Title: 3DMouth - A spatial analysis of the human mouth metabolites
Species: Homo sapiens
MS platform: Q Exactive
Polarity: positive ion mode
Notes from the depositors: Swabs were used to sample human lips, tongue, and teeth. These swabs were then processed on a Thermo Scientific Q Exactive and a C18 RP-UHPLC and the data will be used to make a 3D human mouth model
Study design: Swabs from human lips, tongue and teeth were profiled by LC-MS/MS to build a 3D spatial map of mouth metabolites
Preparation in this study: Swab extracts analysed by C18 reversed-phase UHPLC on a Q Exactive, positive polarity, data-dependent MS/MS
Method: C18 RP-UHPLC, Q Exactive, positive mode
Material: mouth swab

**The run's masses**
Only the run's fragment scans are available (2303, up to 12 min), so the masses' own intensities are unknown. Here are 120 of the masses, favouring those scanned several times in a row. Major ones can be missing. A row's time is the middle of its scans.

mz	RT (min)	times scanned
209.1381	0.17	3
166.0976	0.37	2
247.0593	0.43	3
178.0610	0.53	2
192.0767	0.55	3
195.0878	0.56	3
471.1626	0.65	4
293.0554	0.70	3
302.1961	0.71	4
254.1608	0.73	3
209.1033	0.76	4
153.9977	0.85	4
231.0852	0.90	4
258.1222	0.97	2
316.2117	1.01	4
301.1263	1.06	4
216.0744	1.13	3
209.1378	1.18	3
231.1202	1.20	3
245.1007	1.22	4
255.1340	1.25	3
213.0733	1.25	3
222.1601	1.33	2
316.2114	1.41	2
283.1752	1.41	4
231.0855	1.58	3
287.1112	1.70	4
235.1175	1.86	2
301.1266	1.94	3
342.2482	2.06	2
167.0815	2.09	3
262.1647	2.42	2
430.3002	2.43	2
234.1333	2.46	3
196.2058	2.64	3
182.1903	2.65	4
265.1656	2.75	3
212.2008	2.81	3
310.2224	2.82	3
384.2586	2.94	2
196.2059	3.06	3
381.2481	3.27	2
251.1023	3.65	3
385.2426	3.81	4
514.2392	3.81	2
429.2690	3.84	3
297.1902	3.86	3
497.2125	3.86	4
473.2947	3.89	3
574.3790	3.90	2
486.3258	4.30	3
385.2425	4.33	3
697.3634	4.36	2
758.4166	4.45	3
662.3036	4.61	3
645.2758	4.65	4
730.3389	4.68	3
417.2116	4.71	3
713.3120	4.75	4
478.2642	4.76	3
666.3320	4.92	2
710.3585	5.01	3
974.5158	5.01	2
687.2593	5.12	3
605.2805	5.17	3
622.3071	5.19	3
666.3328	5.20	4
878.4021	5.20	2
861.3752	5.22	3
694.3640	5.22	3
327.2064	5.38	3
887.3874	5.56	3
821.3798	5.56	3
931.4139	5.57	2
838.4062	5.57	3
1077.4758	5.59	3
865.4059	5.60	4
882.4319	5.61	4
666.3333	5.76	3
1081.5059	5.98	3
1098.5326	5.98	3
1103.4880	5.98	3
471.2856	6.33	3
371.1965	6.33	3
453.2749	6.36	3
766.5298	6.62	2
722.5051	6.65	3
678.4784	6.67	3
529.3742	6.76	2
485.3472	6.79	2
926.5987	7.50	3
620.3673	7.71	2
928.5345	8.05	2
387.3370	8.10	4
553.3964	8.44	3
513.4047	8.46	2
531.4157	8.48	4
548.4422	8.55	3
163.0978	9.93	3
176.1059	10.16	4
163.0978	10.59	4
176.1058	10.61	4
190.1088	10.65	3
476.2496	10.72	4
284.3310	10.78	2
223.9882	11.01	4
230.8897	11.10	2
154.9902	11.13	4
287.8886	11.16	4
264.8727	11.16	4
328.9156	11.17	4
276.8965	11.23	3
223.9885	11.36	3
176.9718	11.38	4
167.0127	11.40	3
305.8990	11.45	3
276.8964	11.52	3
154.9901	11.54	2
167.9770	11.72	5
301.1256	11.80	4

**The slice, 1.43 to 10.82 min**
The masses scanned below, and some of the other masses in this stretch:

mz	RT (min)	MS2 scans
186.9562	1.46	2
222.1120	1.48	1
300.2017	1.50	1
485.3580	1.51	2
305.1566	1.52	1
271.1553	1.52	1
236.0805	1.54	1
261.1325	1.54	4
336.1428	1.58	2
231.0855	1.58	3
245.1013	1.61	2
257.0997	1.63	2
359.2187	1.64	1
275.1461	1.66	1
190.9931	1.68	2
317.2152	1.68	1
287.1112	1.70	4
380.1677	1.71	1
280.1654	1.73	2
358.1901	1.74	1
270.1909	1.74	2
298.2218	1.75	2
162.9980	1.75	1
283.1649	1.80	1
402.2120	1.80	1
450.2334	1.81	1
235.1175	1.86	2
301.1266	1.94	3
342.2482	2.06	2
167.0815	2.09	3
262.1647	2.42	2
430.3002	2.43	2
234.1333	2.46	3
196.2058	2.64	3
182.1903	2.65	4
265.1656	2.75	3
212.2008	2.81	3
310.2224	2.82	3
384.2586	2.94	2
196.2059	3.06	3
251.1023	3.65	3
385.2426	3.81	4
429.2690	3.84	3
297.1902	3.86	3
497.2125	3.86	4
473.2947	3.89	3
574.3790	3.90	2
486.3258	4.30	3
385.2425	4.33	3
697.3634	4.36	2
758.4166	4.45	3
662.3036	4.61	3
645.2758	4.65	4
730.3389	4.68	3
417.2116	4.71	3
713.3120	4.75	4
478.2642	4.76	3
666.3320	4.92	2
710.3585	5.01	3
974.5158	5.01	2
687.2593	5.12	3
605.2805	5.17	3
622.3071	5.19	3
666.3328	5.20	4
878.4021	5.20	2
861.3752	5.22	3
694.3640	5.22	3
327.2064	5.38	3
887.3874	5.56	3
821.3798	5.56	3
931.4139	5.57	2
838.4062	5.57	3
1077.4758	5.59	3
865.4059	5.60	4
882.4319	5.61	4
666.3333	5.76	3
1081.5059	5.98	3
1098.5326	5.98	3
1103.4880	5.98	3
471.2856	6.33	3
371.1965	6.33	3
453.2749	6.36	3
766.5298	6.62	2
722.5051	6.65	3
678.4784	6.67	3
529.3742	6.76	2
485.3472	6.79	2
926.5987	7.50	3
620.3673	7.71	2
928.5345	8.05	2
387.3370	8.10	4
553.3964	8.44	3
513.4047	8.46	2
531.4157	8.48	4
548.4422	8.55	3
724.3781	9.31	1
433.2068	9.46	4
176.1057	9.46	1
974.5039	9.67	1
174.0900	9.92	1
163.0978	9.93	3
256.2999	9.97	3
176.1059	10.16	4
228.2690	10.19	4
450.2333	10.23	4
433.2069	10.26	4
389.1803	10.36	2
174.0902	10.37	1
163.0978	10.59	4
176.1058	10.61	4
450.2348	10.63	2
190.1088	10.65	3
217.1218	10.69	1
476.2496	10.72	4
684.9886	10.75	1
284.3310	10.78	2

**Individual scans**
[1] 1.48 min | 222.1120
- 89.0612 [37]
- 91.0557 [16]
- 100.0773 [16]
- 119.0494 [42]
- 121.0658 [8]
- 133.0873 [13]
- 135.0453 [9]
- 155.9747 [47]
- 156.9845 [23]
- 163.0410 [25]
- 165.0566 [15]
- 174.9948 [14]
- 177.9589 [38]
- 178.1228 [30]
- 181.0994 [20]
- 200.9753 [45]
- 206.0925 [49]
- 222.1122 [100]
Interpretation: Best ion formula, uncertain: C12H16NO3+. A better scan would help confirm this.

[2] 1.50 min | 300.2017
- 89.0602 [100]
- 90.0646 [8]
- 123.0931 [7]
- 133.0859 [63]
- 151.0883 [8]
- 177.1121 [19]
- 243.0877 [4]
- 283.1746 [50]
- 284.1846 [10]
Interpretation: Best structure, with high confidence: Hexaethylene glycol, OCCOCCOCCOCCOCCOCCO (C12H26O7, [M+NH4]+). (p = 0.91). Class: Organooxygen compounds.
Ranked candidates for C12H26O7 [M+NH4]+: Hexaethylene glycol, OCCOCCOCCOCCOCCOCCO 0.91 | none of these 0.09
Peaks: 89.0602 C4H9O2+ | 283.1746 C12H27O7+ (NH3 lost)

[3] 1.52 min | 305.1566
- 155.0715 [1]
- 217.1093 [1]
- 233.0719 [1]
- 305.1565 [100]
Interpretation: Comes out with scan 2, and together they fit one molecule, C12H26O7, as [M+NH4]+ there and [M+Na]+ here. So this ion is probably C12H26NaO7+.

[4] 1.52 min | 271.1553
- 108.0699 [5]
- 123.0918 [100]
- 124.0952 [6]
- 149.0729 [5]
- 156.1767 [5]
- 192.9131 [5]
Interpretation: Best ion formula, uncertain: C15H19N4O+. (p = 0.54).
Ranked candidates for C15H18N4O [M+H]+: 1,3-bis(5-amino-2-methylphenyl)urea, Cc1ccc(N)cc1NC(=O)Nc1cc(N)ccc1C 0.23 | 1,3-bis(3-amino-4-methylphenyl)urea, Cc1ccc(NC(=O)Nc2ccc(C)c(N)c2)cc1N 0.07 | none of these 0.70
Peaks: 123.0918 C7H11N2+

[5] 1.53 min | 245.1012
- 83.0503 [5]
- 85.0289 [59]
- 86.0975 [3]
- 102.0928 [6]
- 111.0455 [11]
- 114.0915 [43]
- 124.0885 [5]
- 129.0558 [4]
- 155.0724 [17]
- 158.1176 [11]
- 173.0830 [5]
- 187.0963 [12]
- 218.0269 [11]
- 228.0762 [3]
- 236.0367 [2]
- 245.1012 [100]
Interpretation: Best ion formula, uncertain: C10H14N4NaO2+. A better scan would help confirm this. (p = 0.80).
Peaks: 83.0503 C5H7O+ | 85.0289 C4H5O2+ | 86.0975 C5H12N+ | 102.0928 C5H12NO+ | 111.0455 C6H7O2+ | 114.0915 C6H12NO+ | 187.0963 C8H12N4Na+ (C2H2O2 lost) | 228.0762 C10H11N3NaO2+ (NH3 lost) | 245.1012 precursor

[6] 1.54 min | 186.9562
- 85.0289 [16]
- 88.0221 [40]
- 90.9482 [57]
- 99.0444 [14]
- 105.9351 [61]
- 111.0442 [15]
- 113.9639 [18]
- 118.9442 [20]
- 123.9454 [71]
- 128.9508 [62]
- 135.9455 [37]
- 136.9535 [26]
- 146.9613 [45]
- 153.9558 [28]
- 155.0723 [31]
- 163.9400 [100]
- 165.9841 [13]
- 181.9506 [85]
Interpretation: Likely inorganic or metal-containing ion. (p = 0.80)

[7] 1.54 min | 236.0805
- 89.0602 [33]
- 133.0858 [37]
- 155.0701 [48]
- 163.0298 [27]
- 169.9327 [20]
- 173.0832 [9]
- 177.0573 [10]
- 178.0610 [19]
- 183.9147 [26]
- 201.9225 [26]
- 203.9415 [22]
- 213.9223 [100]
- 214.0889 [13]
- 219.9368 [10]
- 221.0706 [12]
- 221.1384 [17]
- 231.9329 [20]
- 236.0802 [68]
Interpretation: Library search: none. No confident formula. Fragments with one fitting formula: 89.0602 C4H9O2+. Often a marker: 89.0602 (polyethylene glycol unit); isomers are possible.

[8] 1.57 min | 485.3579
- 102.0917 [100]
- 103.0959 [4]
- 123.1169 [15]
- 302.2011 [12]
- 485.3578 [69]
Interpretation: [M+H]+ of C26H48N2O6, probably CC1(C)CC(OC(=O)CCC(=O)OC2CC(C)(C)N(CCO)C(C)(C)C2)CC(C)(C)N1CCO. (p = 0.72). Class: Piperidines.
Ranked candidates for C26H48N2O6 [M+H]+: CC1(C)CC(OC(=O)CCC(=O)OC2CC(C)(C)N(CCO)C(C)(C)C2)CC(C)(C)N1CCO 0.72 | CCON1C(C)(C)CC(OC(=O)CCC(=O)OC2CC(C)(C)N(OCC)C(C)(C)C2)CC1(C)C 0.04 | none of these 0.24
Peaks: 102.0917 C5H12NO+ | 123.1169 C9H15+ | 485.3578 precursor

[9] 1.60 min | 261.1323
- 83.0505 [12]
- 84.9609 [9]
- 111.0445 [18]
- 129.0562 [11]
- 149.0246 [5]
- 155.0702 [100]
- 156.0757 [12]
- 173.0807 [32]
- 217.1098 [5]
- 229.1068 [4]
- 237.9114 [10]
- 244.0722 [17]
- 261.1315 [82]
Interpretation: Reads as magnesium adduct ion (MgC12H19N3O2+). (p = 0.65)

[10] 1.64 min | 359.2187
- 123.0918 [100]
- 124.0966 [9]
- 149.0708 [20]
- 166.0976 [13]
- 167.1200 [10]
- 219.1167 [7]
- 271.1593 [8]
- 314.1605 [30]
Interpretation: Best ion formula, uncertain: C18H27N6O2+. (p = 0.65).
Peaks: 123.0918 C7H11N2+ | 149.0708 C8H9N2O+ | 166.0976 C8H12N3O+ | 314.1605 C16H20N5O2+ (C2H7N lost)

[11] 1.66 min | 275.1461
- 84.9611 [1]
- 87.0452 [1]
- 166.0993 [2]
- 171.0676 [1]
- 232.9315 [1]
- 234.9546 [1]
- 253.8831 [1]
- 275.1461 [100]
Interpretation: Composition C11H24NaO6+; not identified further. This ion alone may not settle the call.

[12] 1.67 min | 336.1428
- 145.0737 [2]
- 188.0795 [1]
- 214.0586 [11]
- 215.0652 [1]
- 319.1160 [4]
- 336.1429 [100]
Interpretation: C16H19N5NaO2+; most likely C16H19N5O2 as [M+Na]+. No structure assigned. (p = 0.82).
Peaks: 188.0795 C8H11N3NaO+ | 214.0586 C9H9N3NaO2+ | 319.1160 C16H16N4NaO2+ (NH3 lost) | 336.1429 precursor

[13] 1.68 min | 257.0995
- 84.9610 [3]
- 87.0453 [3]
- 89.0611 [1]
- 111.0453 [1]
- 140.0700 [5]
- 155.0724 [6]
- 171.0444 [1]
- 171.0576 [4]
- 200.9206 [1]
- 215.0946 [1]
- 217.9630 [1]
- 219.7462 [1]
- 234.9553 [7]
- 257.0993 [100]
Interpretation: Composition C10H18NaO6+; not identified further. This ion alone may not settle the call.

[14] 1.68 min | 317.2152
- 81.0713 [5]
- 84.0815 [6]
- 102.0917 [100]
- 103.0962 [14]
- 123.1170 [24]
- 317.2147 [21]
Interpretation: C16H30NO5+; most likely C16H29NO5 as [M+H]+. No structure assigned. What was isolated is the M+1 isotope of that ion. (p = 0.85)

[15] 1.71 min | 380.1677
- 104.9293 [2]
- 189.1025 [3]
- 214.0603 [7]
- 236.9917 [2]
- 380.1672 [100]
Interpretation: C18H23N5NaO3+; most likely C18H23N5O3 as [M+Na]+. No structure assigned. This ion alone may not settle the call. (p = 0.77).
Peaks: 189.1025 C11H13N2O+ | 380.1672 precursor

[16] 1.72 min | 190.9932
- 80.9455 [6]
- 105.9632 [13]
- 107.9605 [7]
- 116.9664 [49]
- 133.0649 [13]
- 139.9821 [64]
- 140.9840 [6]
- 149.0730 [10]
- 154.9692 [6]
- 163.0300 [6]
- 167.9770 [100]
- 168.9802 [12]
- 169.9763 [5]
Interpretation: Likely inorganic or metal-containing ion. (p = 0.80)

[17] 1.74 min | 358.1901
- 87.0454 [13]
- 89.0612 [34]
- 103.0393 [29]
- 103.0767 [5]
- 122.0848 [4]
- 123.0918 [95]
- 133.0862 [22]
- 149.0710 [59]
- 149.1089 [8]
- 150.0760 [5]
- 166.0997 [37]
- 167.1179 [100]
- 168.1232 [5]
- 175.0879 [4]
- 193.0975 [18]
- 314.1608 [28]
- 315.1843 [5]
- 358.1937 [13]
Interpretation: C18H24N5O3+; most likely C18H23N5O3 as [M+H]+. No structure assigned. A better scan would help confirm this. (p = 0.78).
Peaks: 87.0454 C4H7O2+ | 103.0393 C4H7O3+ | 103.0767 C5H11O2+ | 123.0918 C7H11N2+ | 149.0710 C8H9N2O+ | 149.1089 C9H13N2+ | 167.1179 C9H15N2O+ | 175.0879 C10H11N2O+ | 193.0975 C10H13N2O2+ | 314.1608 C16H20N5O2+ (C2H4O lost) | 315.1843 C17H23N4O2+ (HNCO lost)

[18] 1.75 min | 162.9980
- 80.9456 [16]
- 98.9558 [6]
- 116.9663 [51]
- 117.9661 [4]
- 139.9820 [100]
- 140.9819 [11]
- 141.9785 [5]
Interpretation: Likely inorganic or metal-containing ion. (p = 0.80)

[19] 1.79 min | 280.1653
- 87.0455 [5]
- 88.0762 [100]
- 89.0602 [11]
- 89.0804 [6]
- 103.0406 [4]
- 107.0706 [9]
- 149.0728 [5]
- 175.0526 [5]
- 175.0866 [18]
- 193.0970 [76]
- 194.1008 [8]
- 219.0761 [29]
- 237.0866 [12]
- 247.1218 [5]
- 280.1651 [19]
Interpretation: Best ion formula, uncertain: C14H22N3O3+. (p = 0.52).
Peaks: 87.0455 C4H7O2+ | 88.0762 C4H10NO+ | 103.0406 C4H7O3+ | 107.0706 C4H11O3+ | 149.0728 C8H9N2O+ | 175.0866 C10H11N2O+ | 193.0970 C10H13N2O2+ (C4H9NO lost) | 280.1651 precursor

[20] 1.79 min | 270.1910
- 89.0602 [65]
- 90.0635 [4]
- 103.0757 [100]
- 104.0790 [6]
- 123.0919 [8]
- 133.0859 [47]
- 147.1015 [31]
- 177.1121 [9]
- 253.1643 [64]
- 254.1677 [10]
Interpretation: Best structure, with high confidence: 2,5,8,11,14-Pentaoxahexadecan-16-ol, COCCOCCOCCOCCOCCO (C11H24O6, [M+NH4]+). (p = 0.95). Class: Organooxygen compounds.
Ranked candidates for C11H24O6 [M+NH4]+: 2,5,8,11,14-Pentaoxahexadecan-16-ol, COCCOCCOCCOCCOCCO 0.95 | none of these 0.05
Peaks: 89.0602 C4H9O2+ | 103.0757 C5H11O2+ | 147.1015 C7H15O3+ | 177.1121 C8H17O4+ | 253.1643 C11H25O6+ (NH3 lost)

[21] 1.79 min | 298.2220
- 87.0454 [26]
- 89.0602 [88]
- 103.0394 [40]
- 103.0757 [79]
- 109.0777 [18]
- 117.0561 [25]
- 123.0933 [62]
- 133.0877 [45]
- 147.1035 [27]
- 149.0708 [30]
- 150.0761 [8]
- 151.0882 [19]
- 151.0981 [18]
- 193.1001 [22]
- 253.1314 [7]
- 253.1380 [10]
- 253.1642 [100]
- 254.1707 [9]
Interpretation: Best ion formula, uncertain: C13H32NO6+. (p = 0.57).
Peaks: 87.0454 C4H7O2+ | 89.0602 C4H9O2+ | 103.0394 C4H7O3+ | 103.0757 C5H11O2+ | 117.0561 C5H9O3+ | 151.0981 C6H15O4+ | 253.1642 C11H25O6+ (C2H7N lost)

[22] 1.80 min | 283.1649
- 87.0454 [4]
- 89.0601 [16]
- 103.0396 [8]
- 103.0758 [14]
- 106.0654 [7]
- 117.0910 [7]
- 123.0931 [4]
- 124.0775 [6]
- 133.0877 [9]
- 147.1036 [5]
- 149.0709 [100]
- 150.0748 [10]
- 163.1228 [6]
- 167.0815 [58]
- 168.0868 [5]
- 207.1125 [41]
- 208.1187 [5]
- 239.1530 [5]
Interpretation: Best ion formula, uncertain: C14H23N2O4+. (p = 0.53).
Peaks: 87.0454 C4H7O2+ | 103.0396 C4H7O3+ | 103.0758 C5H11O2+ | 106.0654 C7H8N+ | 117.0910 C6H13O2+ | 123.0931 C7H11N2+ | 124.0775 C7H10NO+ | 149.0709 C8H9N2O+ | 163.1228 C10H15N2+ | 167.0815 C8H11N2O2+ | 207.1125 C11H15N2O2+ (C3H8O2 lost)

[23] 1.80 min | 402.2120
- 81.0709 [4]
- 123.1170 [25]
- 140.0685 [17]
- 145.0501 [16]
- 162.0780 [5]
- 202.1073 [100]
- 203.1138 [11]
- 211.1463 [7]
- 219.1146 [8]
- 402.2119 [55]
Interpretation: C19H32NO8+; most likely C19H31NO8 as [M+H]+. No structure assigned. (p = 0.92). Class: Carboxylic acids and derivatives. A better scan would help confirm this.
Ranked candidates for C19H31NO8 [M+H]+: CC1(C)CC(OC(=O)CCC(=O)O)CC(C)(C)N1CCOC(=O)CCC(=O)O (in silico) 0.20 | none of these 0.80
Peaks: 81.0709 C6H9+ | 123.1170 C9H15+ | 145.0501 C6H9O4+ | 162.0780 C6H12NO4+ | 202.1073 C9H16NO4+ | 402.2119 precursor

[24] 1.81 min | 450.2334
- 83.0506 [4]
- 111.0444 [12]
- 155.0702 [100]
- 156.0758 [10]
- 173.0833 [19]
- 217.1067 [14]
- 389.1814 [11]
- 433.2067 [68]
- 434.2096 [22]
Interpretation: [M+NH4]+ of C20H32O10, probably 1,4,7,14,17,20-hexaoxacyclohexacosane-8,13,21,26-tetrone, O=C1CCCCC(=O)OCCOCCOC(=O)CCCCC(=O)OCCOCCO1. (p = 0.74). Class: Carboxylic acids and derivatives.
Ranked candidates for C20H32O10 [M+NH4]+: 1,4,7,14,17,20-hexaoxacyclohexacosane-8,13,21,26-tetrone, O=C1CCCCC(=O)OCCOCCOC(=O)CCCCC(=O)OCCOCCO1 0.74 | none of these 0.26
Peaks: 83.0506 C5H7O+ | 111.0444 C6H7O2+ | 217.1067 C10H17O5+ | 389.1814 C18H29O9+ (C2H7NO lost) | 433.2067 C20H33O10+ (NH3 lost)

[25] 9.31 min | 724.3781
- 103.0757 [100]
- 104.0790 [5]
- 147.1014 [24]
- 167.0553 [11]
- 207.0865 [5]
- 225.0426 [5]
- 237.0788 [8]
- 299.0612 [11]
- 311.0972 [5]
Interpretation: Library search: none. Candidate ion formulas, none certain: C33H58NO16+, score 0.15.

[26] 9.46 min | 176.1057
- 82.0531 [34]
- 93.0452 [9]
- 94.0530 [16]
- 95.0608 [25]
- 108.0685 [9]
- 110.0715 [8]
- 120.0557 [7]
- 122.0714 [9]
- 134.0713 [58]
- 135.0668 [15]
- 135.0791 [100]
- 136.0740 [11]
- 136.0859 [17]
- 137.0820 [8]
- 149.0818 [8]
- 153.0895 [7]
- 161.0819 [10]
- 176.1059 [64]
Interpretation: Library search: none. No confident formula.

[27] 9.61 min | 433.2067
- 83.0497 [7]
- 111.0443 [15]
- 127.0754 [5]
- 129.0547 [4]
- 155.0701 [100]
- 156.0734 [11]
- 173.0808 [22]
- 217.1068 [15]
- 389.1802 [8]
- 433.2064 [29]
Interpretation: [M+H]+ of C20H32O10; best candidate, uncertain: 1,4,7,14,17,20-hexaoxacyclohexacosane-8,13,21,26-tetrone, O=C1CCCCC(=O)OCCOCCOC(=O)CCCCC(=O)OCCOCCO1. (p = 0.67). Class: Carboxylic acids and derivatives.
Ranked candidates for C20H32O10 [M+H]+: 1,4,7,14,17,20-hexaoxacyclohexacosane-8,13,21,26-tetrone, O=C1CCCCC(=O)OCCOCCOC(=O)CCCCC(=O)OCCOCCO1 0.67 | none of these 0.33
Peaks: 83.0497 C5H7O+ | 111.0443 C6H7O2+ | 127.0754 C7H11O2+ | 129.0547 C6H9O3+ | 217.1068 C10H17O5+ | 389.1802 C18H29O9+ (C2H4O lost) | 433.2064 precursor

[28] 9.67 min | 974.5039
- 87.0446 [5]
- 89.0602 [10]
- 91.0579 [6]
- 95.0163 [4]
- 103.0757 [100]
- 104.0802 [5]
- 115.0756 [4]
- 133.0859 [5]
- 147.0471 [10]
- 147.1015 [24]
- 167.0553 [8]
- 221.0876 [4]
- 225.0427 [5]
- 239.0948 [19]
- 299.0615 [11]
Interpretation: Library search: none. No confident formula. Fragments with one fitting formula: 89.0602 C4H9O2+, 87.0446 C4H7O2+.

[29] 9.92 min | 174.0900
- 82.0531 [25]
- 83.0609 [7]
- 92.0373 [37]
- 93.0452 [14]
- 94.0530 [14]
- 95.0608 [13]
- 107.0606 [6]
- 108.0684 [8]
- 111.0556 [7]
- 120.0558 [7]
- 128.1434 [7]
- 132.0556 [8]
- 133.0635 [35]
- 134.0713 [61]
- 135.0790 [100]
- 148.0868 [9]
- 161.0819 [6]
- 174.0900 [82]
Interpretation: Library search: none. No confident formula.

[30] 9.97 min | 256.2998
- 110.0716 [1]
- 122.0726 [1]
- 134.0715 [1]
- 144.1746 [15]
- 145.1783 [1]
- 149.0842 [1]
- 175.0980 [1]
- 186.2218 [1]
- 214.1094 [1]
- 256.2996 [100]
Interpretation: Composition C17H38N+; not identified further. (p = 0.95). Class: Organonitrogen compounds. A better scan would help confirm this.
Peaks: 144.1746 C9H22N+ | 186.2218 C12H28N+ (C5H10 lost) | 256.2996 precursor

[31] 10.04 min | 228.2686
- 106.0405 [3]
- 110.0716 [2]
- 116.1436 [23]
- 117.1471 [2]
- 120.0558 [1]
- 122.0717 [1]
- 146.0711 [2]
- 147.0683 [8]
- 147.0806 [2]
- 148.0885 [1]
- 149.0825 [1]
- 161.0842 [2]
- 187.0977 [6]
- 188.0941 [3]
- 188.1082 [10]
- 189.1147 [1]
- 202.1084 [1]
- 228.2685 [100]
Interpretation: Composition C15H34N+; not identified further.

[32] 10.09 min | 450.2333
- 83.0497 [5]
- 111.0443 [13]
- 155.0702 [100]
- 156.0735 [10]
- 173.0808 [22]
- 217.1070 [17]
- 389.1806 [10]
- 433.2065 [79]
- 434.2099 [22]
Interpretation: [M+NH4]+ of C20H32O10, probably 1,4,7,14,17,20-hexaoxacyclohexacosane-8,13,21,26-tetrone, O=C1CCCCC(=O)OCCOCCOC(=O)CCCCC(=O)OCCOCCO1. (p = 0.74). Class: Carboxylic acids and derivatives.
Ranked candidates for C20H32O10 [M+NH4]+: 1,4,7,14,17,20-hexaoxacyclohexacosane-8,13,21,26-tetrone, O=C1CCCCC(=O)OCCOCCOC(=O)CCCCC(=O)OCCOCCO1 0.74 | none of these 0.26
Peaks: 83.0497 C5H7O+ | 111.0443 C6H7O2+ | 217.1070 C10H17O5+ | 389.1806 C18H29O9+ (C2H7NO lost) | 433.2065 C20H33O10+ (NH3 lost)

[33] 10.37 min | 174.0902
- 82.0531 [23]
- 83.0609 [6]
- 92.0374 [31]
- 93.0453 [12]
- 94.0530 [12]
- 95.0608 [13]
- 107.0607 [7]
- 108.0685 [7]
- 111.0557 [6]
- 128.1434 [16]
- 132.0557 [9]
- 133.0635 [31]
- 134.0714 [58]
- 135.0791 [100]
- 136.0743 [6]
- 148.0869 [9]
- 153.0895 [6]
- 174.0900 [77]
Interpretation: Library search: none. No confident formula.

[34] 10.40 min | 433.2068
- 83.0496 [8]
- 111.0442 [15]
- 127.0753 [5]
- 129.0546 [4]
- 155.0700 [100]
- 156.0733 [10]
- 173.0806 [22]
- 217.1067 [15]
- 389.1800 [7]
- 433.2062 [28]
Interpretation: [M+H]+ of C20H32O10; best candidate, uncertain: 1,4,7,14,17,20-hexaoxacyclohexacosane-8,13,21,26-tetrone, O=C1CCCCC(=O)OCCOCCOC(=O)CCCCC(=O)OCCOCCO1. (p = 0.67). Class: Carboxylic acids and derivatives.
Ranked candidates for C20H32O10 [M+H]+: 1,4,7,14,17,20-hexaoxacyclohexacosane-8,13,21,26-tetrone, O=C1CCCCC(=O)OCCOCCOC(=O)CCCCC(=O)OCCOCCO1 0.67 | none of these 0.33
Peaks: 83.0496 C5H7O+ | 111.0442 C6H7O2+ | 127.0753 C7H11O2+ | 129.0546 C6H9O3+ | 217.1067 C10H17O5+ | 389.1800 C18H29O9+ (C2H4O lost) | 433.2062 precursor

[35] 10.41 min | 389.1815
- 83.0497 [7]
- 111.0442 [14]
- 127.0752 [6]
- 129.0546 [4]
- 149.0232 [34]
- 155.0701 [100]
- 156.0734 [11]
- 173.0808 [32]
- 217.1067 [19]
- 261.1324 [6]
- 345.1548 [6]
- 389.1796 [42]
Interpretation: [M+H]+ of C18H28O9; best candidate, uncertain: 1,4,7,14,17-pentaoxacyclotricosane-8,13,18,23-tetrone, O=C1CCCCC(=O)OCCOC(=O)CCCCC(=O)OCCOCCO1. (p = 0.65).
Ranked candidates for C18H28O9 [M+H]+: 1,4,7,14,17-pentaoxacyclotricosane-8,13,18,23-tetrone, O=C1CCCCC(=O)OCCOC(=O)CCCCC(=O)OCCOCCO1 0.65 | none of these 0.35
Peaks: 83.0497 C5H7O+ | 111.0442 C6H7O2+ | 127.0752 C7H11O2+ | 129.0546 C6H9O3+ | 149.0232 C8H5O3+ | 217.1067 C10H17O5+ | 261.1324 C12H21O6+ | 345.1548 C16H25O8+ (C2H4O lost) | 389.1796 precursor

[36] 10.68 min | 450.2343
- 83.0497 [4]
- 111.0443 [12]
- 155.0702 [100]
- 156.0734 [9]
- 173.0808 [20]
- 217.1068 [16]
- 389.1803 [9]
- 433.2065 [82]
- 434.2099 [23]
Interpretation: [M+NH4]+ of C20H32O10, probably 1,4,7,14,17,20-hexaoxacyclohexacosane-8,13,21,26-tetrone, O=C1CCCCC(=O)OCCOCCOC(=O)CCCCC(=O)OCCOCCO1. (p = 0.74). Class: Carboxylic acids and derivatives.
Ranked candidates for C20H32O10 [M+NH4]+: 1,4,7,14,17,20-hexaoxacyclohexacosane-8,13,21,26-tetrone, O=C1CCCCC(=O)OCCOCCOC(=O)CCCCC(=O)OCCOCCO1 0.74 | none of these 0.26
Peaks: 83.0497 C5H7O+ | 111.0443 C6H7O2+ | 217.1068 C10H17O5+ | 389.1803 C18H29O9+ (C2H7NO lost) | 433.2065 C20H33O10+ (NH3 lost)

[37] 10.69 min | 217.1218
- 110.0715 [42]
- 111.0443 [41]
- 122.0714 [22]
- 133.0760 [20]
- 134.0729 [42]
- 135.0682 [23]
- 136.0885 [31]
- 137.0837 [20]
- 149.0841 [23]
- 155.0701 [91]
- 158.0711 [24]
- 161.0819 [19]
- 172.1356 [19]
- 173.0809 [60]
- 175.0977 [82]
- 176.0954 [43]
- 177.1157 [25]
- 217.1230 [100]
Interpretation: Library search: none. No confident formula.

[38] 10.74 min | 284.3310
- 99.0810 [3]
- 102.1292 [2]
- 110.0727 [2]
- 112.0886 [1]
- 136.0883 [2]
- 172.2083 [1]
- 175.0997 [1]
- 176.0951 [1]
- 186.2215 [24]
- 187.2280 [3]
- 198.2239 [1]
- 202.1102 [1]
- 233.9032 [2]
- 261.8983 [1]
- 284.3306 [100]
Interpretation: Best ion formula, uncertain: C19H42N+. A better scan would help confirm this. (p = 0.81).
Peaks: 102.1292 C6H16N+ | 186.2215 C12H28N+ (C7H14 lost) | 198.2239 C13H28N+ (C6H14 lost) | 284.3306 precursor

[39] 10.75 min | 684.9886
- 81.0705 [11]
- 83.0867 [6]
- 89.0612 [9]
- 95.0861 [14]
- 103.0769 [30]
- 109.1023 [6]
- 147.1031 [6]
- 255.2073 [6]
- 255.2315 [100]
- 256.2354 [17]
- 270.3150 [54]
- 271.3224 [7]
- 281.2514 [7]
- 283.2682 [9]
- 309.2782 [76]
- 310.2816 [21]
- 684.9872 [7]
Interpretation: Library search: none. No confident formula. Fragments with one fitting formula: 109.1023 C8H13+, 103.0769 C5H11O2+, 95.0861 C7H11+, 89.0612 C4H9O2+, 83.0867 C6H11+, 81.0705 C6H9+.

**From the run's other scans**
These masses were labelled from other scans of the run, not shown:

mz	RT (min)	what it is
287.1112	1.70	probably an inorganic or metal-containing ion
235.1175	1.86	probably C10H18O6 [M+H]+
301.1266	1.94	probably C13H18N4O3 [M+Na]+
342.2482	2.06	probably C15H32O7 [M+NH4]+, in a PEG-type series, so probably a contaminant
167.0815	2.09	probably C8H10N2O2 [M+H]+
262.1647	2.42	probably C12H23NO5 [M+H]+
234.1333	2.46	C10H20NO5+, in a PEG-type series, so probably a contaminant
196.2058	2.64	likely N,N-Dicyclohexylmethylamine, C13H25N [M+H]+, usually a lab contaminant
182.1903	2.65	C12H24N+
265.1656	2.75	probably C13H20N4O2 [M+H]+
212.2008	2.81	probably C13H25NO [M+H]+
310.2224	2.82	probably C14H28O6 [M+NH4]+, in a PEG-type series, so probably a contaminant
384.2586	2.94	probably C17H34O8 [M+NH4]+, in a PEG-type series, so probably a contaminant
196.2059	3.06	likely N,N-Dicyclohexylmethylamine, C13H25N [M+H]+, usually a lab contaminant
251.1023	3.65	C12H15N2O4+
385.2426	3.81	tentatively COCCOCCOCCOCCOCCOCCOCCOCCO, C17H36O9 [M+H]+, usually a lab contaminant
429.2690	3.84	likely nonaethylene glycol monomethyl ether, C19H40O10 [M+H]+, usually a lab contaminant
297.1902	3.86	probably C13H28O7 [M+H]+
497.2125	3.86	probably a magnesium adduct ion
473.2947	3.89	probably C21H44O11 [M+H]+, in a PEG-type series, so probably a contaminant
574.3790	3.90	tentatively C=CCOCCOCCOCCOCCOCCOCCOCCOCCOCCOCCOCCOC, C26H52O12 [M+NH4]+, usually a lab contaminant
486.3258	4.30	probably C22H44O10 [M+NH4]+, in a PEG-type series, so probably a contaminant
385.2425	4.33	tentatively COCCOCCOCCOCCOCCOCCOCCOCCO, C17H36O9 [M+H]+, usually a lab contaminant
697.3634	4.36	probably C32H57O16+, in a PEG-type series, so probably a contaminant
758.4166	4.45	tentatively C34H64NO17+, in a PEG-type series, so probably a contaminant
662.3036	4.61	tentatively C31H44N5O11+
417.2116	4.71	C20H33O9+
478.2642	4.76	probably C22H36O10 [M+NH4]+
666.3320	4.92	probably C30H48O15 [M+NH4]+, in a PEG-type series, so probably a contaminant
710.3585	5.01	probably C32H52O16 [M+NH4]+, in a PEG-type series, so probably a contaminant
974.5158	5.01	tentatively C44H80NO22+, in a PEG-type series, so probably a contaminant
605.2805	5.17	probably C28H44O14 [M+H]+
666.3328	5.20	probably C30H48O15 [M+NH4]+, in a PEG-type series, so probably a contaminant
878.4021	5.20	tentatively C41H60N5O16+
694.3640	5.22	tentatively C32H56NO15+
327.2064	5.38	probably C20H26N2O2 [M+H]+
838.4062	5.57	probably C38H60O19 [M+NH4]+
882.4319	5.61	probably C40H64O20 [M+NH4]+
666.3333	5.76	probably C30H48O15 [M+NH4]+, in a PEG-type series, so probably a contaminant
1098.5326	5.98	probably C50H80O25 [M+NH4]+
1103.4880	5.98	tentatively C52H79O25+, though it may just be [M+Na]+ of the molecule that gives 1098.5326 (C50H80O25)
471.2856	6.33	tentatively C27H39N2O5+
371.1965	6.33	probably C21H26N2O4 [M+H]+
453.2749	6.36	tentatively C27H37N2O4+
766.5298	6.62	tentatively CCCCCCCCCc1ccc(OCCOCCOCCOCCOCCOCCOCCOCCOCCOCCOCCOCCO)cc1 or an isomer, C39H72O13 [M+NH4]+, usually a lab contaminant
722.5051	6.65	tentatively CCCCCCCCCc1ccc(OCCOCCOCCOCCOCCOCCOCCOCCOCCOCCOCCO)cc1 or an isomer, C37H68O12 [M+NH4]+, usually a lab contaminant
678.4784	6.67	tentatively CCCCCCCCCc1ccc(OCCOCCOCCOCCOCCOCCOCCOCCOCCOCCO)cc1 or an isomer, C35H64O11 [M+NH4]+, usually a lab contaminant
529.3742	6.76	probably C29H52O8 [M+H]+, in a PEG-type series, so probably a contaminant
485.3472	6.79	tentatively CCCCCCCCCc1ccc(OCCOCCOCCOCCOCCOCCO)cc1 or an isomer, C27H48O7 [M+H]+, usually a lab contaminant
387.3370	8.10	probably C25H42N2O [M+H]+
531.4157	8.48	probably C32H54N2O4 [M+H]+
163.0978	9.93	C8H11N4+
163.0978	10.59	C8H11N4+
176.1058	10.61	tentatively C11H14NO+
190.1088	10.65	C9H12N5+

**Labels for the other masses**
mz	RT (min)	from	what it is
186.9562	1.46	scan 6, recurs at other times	probably an inorganic or metal-containing ion (perhaps background, or a peak's tail)
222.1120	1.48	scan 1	tentatively C12H16NO3+
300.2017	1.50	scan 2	Hexaethylene glycol, C12H26O7 [M+NH4]+, usually a lab contaminant
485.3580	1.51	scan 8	likely CC1(C)CC(OC(=O)CCC(=O)OC2CC(C)(C)N(CCO)C(C)(C)C2)CC(C)(C)N1CCO, C26H48N2O6 [M+H]+, usually a lab contaminant
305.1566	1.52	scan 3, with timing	probably [M+Na]+ of the molecule that gives 300.2017 (Hexaethylene glycol), usually a lab contaminant
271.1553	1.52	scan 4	tentatively C15H19N4O+
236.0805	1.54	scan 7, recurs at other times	unassigned (perhaps background, or a peak's tail)
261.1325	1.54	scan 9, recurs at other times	probably a magnesium adduct ion (perhaps background, or a peak's tail)
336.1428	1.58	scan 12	probably C16H19N5O2 [M+Na]+
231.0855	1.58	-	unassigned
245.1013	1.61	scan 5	tentatively C10H14N4NaO2+
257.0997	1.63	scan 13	probably C10H18NaO6+
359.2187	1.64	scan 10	tentatively C18H27N6O2+
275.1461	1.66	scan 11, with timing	probably [M+Na]+ of the molecule that gives 270.1909 (2,5,8,11,14-Pentaoxahexadecan-16-ol), usually a lab contaminant
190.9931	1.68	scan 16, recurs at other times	probably an inorganic or metal-containing ion (perhaps background, or a peak's tail)
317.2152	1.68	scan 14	perhaps an isotope peak of C16H30NO5+
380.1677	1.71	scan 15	probably C18H23N5O3 [M+Na]+
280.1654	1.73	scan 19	tentatively C14H22N3O3+
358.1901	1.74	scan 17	probably C18H23N5O3 [M+H]+
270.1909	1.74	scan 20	2,5,8,11,14-Pentaoxahexadecan-16-ol, C11H24O6 [M+NH4]+, usually a lab contaminant
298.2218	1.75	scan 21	tentatively C13H32NO6+, in a PEG-type series, so probably a contaminant
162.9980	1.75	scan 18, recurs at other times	probably an inorganic or metal-containing ion (perhaps background, or a peak's tail)
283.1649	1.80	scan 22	tentatively C14H23N2O4+
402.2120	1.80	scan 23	probably C19H31NO8 [M+H]+
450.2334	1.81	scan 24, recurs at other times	likely 1,4,7,14,17,20-hexaoxacyclohexacosane-8,13,21,26-tetrone, C20H32O10 [M+NH4]+, usually a lab contaminant (perhaps background, or a peak's tail)
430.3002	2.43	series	likely a PEG-type polymer or detergent, in a series with steps of C2H4O
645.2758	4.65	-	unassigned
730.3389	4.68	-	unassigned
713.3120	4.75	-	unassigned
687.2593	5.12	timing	probably [M+K]+ of the molecule that gives 666.3328 (C30H48O15), in a PEG-type series, so probably a contaminant
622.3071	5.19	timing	probably [M+NH4]+ of the molecule that gives 605.2805 (C28H44O14)
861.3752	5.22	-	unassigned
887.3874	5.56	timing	probably [M+Na]+ of the molecule that gives 882.4319 (C40H64O20)
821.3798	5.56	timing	probably [M+H]+ of the molecule that gives 838.4062 (C38H60O19)
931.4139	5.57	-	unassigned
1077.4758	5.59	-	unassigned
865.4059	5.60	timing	probably [M+H]+ of the molecule that gives 882.4319 (C40H64O20)
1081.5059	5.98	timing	probably [M+H]+ of the molecule that gives 1098.5326 (C50H80O25)
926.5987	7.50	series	likely a PEG-type polymer or detergent, in a series with steps of C2H4O
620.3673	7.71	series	likely a PEG-type polymer or detergent, in a series with steps of C2H4O
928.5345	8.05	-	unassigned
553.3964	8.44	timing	probably [M+Na]+ of the molecule that gives 531.4157 (C32H54N2O4)
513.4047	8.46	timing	probably [M+H-H2O]+ of the molecule that gives 531.4157 (C32H54N2O4)
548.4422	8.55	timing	probably [M+NH4]+ of the molecule that gives 531.4157 (C32H54N2O4)
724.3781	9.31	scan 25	unassigned
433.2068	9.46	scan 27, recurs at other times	tentatively 1,4,7,14,17,20-hexaoxacyclohexacosane-8,13,21,26-tetrone, C20H32O10 [M+H]+, usually a lab contaminant (perhaps background, or a peak's tail)
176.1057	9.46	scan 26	unassigned
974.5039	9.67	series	likely a PEG-type polymer or detergent, in a series with steps of C2H4O
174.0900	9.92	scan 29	unassigned
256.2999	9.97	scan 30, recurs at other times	probably C17H38N+ (perhaps background, or a peak's tail)
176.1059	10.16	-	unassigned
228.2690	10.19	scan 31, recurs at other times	probably C15H34N+ (perhaps background, or a peak's tail)
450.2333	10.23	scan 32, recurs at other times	likely 1,4,7,14,17,20-hexaoxacyclohexacosane-8,13,21,26-tetrone, C20H32O10 [M+NH4]+, usually a lab contaminant (perhaps background, or a peak's tail)
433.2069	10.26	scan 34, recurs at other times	tentatively 1,4,7,14,17,20-hexaoxacyclohexacosane-8,13,21,26-tetrone, C20H32O10 [M+H]+, usually a lab contaminant (perhaps background, or a peak's tail)
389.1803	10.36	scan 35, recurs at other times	tentatively 1,4,7,14,17-pentaoxacyclotricosane-8,13,18,23-tetrone, C18H28O9 [M+H]+, usually a lab contaminant (perhaps background, or a peak's tail)
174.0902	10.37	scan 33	unassigned
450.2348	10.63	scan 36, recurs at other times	likely 1,4,7,14,17,20-hexaoxacyclohexacosane-8,13,21,26-tetrone, C20H32O10 [M+NH4]+, usually a lab contaminant (perhaps background, or a peak's tail)
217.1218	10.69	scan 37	unassigned
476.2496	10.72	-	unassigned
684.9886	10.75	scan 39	unassigned
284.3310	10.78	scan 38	tentatively C19H42N+

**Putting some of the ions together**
- At 1.50 min, 2 masses probably come from one molecule, Hexaethylene glycol (C12H26O7), usually a lab contaminant: 300.2017 [M+NH4]+ and 305.1566 [M+Na]+.
- At 1.74 min, 2 masses probably come from one molecule, 2,5,8,11,14-Pentaoxahexadecan-16-ol (C11H24O6), usually a lab contaminant: 270.1909 [M+NH4]+ and 275.1461 [M+Na]+.
- At 5.17 min, 2 masses probably come from one molecule, C28H44O14: 605.2805 [M+H]+ and 622.3071 [M+NH4]+.
- At 5.20 min, 2 masses probably come from one molecule, C30H48O15, in a PEG-type series, so probably a contaminant: 666.3328 [M+NH4]+ and 687.2593 [M+K]+.
- At 5.57 min, 2 masses probably come from one molecule, C38H60O19: 838.4062 [M+NH4]+ and 821.3798 [M+H]+.
- At 5.61 min, 3 masses probably come from one molecule, C40H64O20: 882.4319 [M+NH4]+, 865.4059 [M+H]+ and 887.3874 [M+Na]+.
- At 5.98 min, 2 masses probably come from one molecule, C50H80O25: 1098.5326 [M+NH4]+ and 1081.5059 [M+H]+.
- At 8.48 min, 4 masses probably come from one molecule, C32H54N2O4: 531.4157 [M+H]+, 553.3964 [M+Na]+, 548.4422 [M+NH4]+ and 513.4047 [M+H-H2O]+.